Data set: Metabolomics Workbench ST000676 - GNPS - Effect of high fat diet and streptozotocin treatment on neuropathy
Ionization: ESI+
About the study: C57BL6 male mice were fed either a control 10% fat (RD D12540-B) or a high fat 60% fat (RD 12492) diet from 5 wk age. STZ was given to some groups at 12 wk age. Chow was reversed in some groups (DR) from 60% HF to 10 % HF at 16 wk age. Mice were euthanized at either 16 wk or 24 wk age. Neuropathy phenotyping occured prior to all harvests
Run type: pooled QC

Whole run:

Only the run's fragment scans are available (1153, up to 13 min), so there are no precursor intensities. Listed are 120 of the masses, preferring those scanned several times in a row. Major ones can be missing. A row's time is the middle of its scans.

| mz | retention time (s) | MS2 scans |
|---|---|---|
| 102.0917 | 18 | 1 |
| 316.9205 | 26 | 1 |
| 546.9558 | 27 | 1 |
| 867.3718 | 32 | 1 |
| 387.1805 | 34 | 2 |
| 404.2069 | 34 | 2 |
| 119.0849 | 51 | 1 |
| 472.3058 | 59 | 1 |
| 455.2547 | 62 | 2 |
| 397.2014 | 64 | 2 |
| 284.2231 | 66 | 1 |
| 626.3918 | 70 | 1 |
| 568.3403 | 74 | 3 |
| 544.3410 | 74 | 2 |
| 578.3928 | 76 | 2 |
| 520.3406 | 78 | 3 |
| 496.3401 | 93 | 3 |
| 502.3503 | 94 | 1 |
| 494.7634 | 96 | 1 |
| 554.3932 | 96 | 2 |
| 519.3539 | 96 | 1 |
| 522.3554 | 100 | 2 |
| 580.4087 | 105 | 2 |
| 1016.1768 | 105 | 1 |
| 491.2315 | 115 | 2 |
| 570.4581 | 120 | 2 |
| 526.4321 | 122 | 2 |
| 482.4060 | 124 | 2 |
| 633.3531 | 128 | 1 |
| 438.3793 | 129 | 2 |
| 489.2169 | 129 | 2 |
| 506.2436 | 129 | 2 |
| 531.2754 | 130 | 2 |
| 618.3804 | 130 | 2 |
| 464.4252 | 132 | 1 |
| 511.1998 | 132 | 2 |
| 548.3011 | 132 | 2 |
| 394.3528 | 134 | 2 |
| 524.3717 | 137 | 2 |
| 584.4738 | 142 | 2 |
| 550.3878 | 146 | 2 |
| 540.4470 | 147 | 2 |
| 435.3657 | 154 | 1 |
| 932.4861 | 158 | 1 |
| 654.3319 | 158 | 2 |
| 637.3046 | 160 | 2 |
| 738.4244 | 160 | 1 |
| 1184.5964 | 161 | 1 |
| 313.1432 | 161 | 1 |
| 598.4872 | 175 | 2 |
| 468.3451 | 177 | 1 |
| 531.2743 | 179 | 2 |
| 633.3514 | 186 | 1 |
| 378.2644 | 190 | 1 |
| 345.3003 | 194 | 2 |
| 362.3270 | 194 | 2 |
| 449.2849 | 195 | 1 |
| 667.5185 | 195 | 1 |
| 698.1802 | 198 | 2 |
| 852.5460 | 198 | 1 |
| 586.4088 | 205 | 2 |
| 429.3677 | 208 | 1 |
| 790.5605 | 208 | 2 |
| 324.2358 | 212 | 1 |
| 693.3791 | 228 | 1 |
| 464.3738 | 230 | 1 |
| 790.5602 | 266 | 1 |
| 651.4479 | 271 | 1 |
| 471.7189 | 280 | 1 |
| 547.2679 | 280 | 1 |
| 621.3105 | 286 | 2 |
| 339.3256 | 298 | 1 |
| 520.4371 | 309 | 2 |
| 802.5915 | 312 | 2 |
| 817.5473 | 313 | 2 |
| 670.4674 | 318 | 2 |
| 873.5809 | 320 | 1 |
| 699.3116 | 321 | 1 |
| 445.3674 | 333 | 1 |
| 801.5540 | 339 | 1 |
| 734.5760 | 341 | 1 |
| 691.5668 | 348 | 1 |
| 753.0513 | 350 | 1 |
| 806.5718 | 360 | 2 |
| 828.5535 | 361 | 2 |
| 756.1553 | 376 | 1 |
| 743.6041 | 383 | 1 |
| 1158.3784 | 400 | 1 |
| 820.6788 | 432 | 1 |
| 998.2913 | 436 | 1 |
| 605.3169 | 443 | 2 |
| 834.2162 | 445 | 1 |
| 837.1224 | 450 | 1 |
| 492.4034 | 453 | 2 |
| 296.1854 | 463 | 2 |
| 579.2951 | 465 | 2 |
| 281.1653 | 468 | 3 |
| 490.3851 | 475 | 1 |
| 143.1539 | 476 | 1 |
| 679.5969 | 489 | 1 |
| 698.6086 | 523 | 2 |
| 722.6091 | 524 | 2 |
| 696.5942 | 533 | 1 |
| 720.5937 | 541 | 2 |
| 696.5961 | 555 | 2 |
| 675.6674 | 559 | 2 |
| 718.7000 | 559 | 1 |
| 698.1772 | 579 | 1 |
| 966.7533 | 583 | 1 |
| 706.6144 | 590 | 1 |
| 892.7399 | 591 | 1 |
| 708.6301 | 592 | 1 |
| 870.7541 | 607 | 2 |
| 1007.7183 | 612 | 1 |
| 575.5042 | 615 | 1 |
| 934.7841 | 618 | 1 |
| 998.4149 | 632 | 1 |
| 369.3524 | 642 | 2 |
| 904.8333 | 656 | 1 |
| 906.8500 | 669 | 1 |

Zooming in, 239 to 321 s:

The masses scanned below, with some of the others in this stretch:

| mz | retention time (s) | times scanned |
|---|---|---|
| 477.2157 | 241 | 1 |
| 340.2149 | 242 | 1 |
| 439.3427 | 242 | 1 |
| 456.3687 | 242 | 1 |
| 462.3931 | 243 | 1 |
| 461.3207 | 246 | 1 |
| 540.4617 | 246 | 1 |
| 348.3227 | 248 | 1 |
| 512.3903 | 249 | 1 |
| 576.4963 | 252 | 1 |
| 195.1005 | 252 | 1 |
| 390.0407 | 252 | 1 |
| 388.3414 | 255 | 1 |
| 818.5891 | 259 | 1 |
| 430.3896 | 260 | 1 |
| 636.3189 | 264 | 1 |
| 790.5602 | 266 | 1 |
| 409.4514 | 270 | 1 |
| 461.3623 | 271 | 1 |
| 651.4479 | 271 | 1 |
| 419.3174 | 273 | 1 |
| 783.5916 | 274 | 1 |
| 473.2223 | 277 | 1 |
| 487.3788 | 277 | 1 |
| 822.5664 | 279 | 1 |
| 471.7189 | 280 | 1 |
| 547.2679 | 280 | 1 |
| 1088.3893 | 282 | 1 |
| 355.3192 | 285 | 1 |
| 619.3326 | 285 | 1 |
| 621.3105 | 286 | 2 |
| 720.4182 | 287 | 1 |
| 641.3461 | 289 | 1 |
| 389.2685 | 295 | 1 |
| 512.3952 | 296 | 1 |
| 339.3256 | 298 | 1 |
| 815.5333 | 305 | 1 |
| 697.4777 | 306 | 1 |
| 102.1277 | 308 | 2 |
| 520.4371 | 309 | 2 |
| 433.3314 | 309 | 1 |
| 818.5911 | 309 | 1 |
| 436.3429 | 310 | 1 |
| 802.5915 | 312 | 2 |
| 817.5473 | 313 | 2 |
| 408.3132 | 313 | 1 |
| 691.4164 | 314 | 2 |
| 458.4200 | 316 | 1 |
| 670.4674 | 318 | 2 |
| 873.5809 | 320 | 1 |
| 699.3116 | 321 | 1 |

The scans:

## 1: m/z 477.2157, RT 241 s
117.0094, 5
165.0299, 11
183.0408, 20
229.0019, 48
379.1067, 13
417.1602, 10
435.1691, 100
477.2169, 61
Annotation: Ion formula probably C22H39O7P2+. Estimated probability 0.74. Likely class: Benzene and substituted derivatives.
Fragment ions: 477.2169 = C22H39O7P2+ precursor; 435.1691 = C19H33O7P2+ loss of C3H6; 417.1602 = C19H31O6P2+ loss of C3H8O; 379.1067 = C15H25O7P2+ loss of C7H14; 229.0019 = C5H11O6P2+

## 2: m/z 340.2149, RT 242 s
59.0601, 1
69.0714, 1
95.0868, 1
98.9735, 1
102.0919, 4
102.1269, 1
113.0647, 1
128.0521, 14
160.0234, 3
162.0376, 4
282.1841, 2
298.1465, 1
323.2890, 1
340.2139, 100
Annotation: Fragments with one fitting formula: 102.0919 C5H12NO+, 59.0601 C2H7N2+.

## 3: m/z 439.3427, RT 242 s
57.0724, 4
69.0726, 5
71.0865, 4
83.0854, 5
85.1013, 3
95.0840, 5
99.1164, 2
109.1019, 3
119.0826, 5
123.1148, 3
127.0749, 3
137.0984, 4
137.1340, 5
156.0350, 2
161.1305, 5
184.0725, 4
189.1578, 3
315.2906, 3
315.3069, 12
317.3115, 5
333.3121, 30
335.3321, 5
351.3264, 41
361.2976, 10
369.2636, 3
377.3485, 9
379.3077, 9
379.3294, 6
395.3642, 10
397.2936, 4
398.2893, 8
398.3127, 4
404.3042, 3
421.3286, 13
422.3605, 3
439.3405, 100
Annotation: Ion formula probably C26H47O5+.

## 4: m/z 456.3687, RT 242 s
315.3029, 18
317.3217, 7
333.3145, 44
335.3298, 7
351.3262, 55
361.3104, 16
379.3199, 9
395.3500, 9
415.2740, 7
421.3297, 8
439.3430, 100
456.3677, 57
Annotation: Ion C26H50NO5+, likely [M+NH4]+ of C26H46O5; structure open. Estimated probability 0.99. Likely class: Fatty Acyls.
Structure candidates for C26H46O5 [M+NH4]+, most likely first: CCCCCCCCCCCCCCCCCC=C1CC(CO)(COC(C)=O)OC1=O 0.46; none of these 0.54
Fragment ions: 456.3677 = C26H50NO5+ precursor; 439.3430 = C26H47O5+ loss of NH3; 421.3297 = C26H45O4+ loss of H2O + NH3; 395.3500 = C25H47O3+ loss of CH3NO2; 379.3199 = C24H43O3+ loss of C2H7NO2; 361.3104 = C24H41O2+; 351.3262 = C23H43O2+; 335.3298 = C23H43O+; 333.3145 = C23H41O+; 317.3217 = C23H41+; 315.3029 = C23H39+

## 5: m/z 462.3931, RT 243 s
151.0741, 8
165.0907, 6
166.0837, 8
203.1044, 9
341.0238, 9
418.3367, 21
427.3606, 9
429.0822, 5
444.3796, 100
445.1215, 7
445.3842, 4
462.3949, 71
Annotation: Mass differences fit H2O to 444.3796. Ranked ion formulas (unconfirmed): C24H52N3O5+, score 0.27.

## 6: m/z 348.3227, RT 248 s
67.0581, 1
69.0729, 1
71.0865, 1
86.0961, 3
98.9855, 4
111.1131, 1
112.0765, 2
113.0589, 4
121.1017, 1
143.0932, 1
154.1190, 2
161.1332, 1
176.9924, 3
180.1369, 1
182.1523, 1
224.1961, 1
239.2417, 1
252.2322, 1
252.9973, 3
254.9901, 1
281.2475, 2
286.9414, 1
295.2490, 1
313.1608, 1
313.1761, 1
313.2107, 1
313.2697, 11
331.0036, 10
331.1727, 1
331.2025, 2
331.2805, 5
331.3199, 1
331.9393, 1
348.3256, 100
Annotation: Fragments with one fitting formula: 121.1017 C9H13+, 112.0765 C6H10NO+, 86.0961 C5H12N+.

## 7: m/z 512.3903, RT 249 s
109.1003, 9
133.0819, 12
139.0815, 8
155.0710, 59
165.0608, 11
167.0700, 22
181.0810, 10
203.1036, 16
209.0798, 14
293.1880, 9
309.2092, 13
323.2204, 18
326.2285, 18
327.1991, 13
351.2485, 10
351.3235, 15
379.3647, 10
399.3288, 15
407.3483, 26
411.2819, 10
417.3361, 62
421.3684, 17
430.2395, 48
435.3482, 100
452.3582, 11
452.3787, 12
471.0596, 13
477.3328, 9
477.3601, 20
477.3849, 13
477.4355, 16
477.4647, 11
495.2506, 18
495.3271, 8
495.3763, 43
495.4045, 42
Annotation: Fragments with one fitting formula: 155.0710 C8H11O3+, 109.1003 C8H13+.

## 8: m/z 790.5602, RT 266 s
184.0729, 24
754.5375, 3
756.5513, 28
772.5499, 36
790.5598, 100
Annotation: Ion formula probably C42H81NO10P+. Estimated probability 0.69.
Fragment ions: 790.5598 = C42H81NO10P+ precursor; 772.5499 = C42H79NO9P+ loss of H2O; 754.5375 = C42H77NO8P+ loss of 2 H2O; 184.0729 = C5H15NO4P+

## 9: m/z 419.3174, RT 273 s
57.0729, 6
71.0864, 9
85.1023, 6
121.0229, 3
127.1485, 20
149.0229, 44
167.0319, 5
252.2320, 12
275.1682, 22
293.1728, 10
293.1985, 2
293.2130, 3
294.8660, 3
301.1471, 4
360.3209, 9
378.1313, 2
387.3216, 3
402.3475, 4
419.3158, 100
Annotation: Ion C26H43O4+, likely [M+H]+ of C26H42O4; structure open. Estimated probability 0.83. Likely class: Benzene and substituted derivatives. A better scan would help confirm this.
Structure candidates for C26H42O4 [M+H]+, most likely first: Diisononyl phthalate, CC(C)CCCCCCOC(=O)c1ccccc1C(=O)OCCCCCCC(C)C 0.25; Bis(3,5,5-trimethylhexyl) phthalate, CC(CCOC(=O)c1ccccc1C(=O)OCCC(C)CC(C)(C)C)CC(C)(C)C 0.04; bis(4,5-dimethylheptyl) benzene-1,2-dicarboxylate, CCC(C)C(C)CCCOC(=O)c1ccccc1C(=O)OCCCC(C)C(C)CC 0.04; none of these 0.67
Fragment ions: 419.3158 = C26H43O4+ precursor; 293.1728 = C17H25O4+; 149.0229 = C8H5O3+; 127.1485 = C9H19+; 71.0864 = C5H11+

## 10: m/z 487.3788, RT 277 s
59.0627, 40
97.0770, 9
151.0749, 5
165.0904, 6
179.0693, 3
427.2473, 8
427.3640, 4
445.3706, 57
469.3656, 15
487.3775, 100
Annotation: Composition C31H51O4+; not identified further. A better scan would help confirm this.

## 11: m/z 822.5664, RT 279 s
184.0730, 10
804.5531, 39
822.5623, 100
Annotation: Probably PC 38:6;O, C46H80NO9P, as [M+H]+. Estimated probability 0.83.
Fragment ions: 822.5623 = C46H81NO9P+ precursor; 804.5531 = C46H79NO8P+ loss of H2O; 184.0730 = C5H15NO4P+

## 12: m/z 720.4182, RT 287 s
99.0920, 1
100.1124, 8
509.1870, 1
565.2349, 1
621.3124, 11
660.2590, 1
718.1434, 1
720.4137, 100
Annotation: Fragments with one fitting formula: 100.1124 C6H14N+, 99.0920 C5H11N2+. Ranked ion formulas (unconfirmed): C35H62NO14+, score 0.25.

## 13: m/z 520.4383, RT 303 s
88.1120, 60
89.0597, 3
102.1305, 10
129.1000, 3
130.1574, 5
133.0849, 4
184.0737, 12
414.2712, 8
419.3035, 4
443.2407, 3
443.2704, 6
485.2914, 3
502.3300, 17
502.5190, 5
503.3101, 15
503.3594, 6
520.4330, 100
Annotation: Fragments with one fitting formula: 88.1120 C5H14N+. Ranked ion formulas (unconfirmed): C32H58NO4+, score 0.18.

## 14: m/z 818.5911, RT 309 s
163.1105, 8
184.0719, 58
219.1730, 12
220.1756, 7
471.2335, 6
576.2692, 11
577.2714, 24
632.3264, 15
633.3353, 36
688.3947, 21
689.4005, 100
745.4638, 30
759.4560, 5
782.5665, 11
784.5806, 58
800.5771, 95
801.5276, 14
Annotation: Mass differences fit H2O to 800.5771, 2 H2O to 782.5665.

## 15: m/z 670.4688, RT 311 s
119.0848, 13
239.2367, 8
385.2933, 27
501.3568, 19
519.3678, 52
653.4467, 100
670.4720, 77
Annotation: Ion formula probably C40H64NO7+. Estimated probability 0.62.
Fragment ions: 670.4720 = C40H64NO7+ precursor; 519.3678 = C31H51O6+; 501.3568 = C31H49O5+; 385.2933 = C22H41O5+; 239.2367 = C16H31O+; 119.0848 = C9H11+

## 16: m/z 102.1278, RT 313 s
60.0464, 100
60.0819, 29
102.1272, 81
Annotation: Ion formula probably C6H16N+.

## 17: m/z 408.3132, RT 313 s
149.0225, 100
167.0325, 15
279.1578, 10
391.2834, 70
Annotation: Ion C24H42NO4+, likely [M+NH4]+ of C24H38O4; structure open. Estimated probability 0.87. Likely class: Benzene and substituted derivatives.
Fragment ions: 391.2834 = C24H39O4+ loss of NH3; 279.1578 = C16H23O4+; 149.0225 = C8H5O3+

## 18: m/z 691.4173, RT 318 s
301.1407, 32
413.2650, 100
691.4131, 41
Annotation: Ion formula probably C40H60NaO8+. Estimated probability 0.90.
Fragment ions: 691.4131 = C40H60NaO8+ precursor; 413.2650 = C24H38NaO4+; 301.1407 = C16H22NaO4+

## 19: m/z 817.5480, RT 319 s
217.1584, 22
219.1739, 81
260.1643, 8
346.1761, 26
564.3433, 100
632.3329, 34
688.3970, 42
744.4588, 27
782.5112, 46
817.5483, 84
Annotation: Ion C48H73N4O7+, likely [M+NH4]+ of C48H69N3O7; structure open. Estimated probability 0.74. Likely class: Benzene and substituted derivatives.
Structure candidates for C48H69N3O7 [M+NH4]+, most likely first: CC(C)(C)c1cc(Cn2c(=O)n(Cc3cc(C(C)(C)C)c(O)c(C(C)(C)C)c3)c(=O)n(C(O)c3cc(C(C)(C)C)c(O)c(C(C)(C)C)c3)c2=O)cc(C(C)(C)C)c1O (in silico) 0.12; CC(C)(C)c1cc(Cn2c(=O)n(Cc3cc(C(C)(C)C)c(O)c(C(C)(C)C)c3)c(=O)n(Cc3cc(C(C)(C)C)c(O)c(C(C)(C)CO)c3)c2=O)cc(C(C)(C)C)c1O (in silico) 0.04; none of these 0.84
Fragment ions: 817.5483 = C48H73N4O7+ precursor; 782.5112 = C48H68N3O6+ loss of H2O + NH3; 744.4588 = C44H62N3O7+ loss of C4H11N; 688.3970 = C40H54N3O7+; 632.3329 = C36H46N3O7+; 564.3433 = C33H46N3O5+; 346.1761 = C18H24N3O4+; 260.1643 = C16H22NO2+; 219.1739 = C15H23O+; 217.1584 = C15H21O+

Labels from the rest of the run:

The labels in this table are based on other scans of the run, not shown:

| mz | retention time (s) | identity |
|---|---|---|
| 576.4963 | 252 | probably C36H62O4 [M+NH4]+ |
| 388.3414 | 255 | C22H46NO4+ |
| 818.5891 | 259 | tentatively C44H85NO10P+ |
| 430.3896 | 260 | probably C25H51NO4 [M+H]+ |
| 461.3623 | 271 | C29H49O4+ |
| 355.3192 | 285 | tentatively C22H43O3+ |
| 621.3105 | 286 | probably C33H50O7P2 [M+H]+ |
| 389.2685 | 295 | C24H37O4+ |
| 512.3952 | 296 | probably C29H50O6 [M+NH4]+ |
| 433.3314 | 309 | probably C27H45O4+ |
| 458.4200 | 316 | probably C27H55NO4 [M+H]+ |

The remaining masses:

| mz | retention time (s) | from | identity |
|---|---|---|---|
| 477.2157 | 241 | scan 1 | tentatively C22H39O7P2+ |
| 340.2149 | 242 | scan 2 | unassigned |
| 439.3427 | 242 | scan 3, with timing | probably [M+H]+ of the molecule that gives 456.3687 (C26H46O5) |
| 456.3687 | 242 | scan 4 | probably C26H46O5 [M+NH4]+ |
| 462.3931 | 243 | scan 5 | unassigned |
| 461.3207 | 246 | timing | probably [M+Na]+ of the molecule that gives 456.3687 (C26H46O5) |
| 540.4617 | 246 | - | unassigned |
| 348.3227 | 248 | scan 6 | unassigned |
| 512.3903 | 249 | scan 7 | unassigned |
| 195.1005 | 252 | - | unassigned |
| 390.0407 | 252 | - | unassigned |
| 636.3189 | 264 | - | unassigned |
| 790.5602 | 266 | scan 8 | tentatively C42H81NO10P+ |
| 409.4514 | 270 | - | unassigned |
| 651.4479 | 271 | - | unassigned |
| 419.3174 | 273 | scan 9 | probably C26H42O4 [M+H]+ |
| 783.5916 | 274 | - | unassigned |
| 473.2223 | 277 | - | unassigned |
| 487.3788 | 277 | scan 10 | probably C31H51O4+ |
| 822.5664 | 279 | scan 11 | likely PC 38:6;O, C46H80NO9P [M+H]+ |
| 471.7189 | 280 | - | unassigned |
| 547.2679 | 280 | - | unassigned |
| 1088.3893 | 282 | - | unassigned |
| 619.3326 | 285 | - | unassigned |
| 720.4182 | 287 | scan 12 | unassigned |
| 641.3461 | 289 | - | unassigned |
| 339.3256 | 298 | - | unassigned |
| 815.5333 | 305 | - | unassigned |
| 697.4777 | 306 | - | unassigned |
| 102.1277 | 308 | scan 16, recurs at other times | tentatively C6H16N+ (perhaps background, or a peak's tail) |
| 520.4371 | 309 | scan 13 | unassigned |
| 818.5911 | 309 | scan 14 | unassigned |
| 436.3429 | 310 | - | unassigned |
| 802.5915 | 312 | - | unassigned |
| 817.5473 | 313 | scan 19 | probably C48H69N3O7 [M+NH4]+ |
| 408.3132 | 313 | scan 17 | probably C24H38O4 [M+NH4]+ |
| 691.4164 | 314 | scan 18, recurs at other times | tentatively C40H60NaO8+ (perhaps background, or a peak's tail) |
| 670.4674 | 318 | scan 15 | tentatively C40H64NO7+ |
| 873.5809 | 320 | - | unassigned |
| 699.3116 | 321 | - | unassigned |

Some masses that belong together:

- At 242 s, 3 masses probably come from one molecule, C26H46O5: 456.3687 [M+NH4]+, 439.3427 [M+H]+ and 461.3207 [M+Na]+.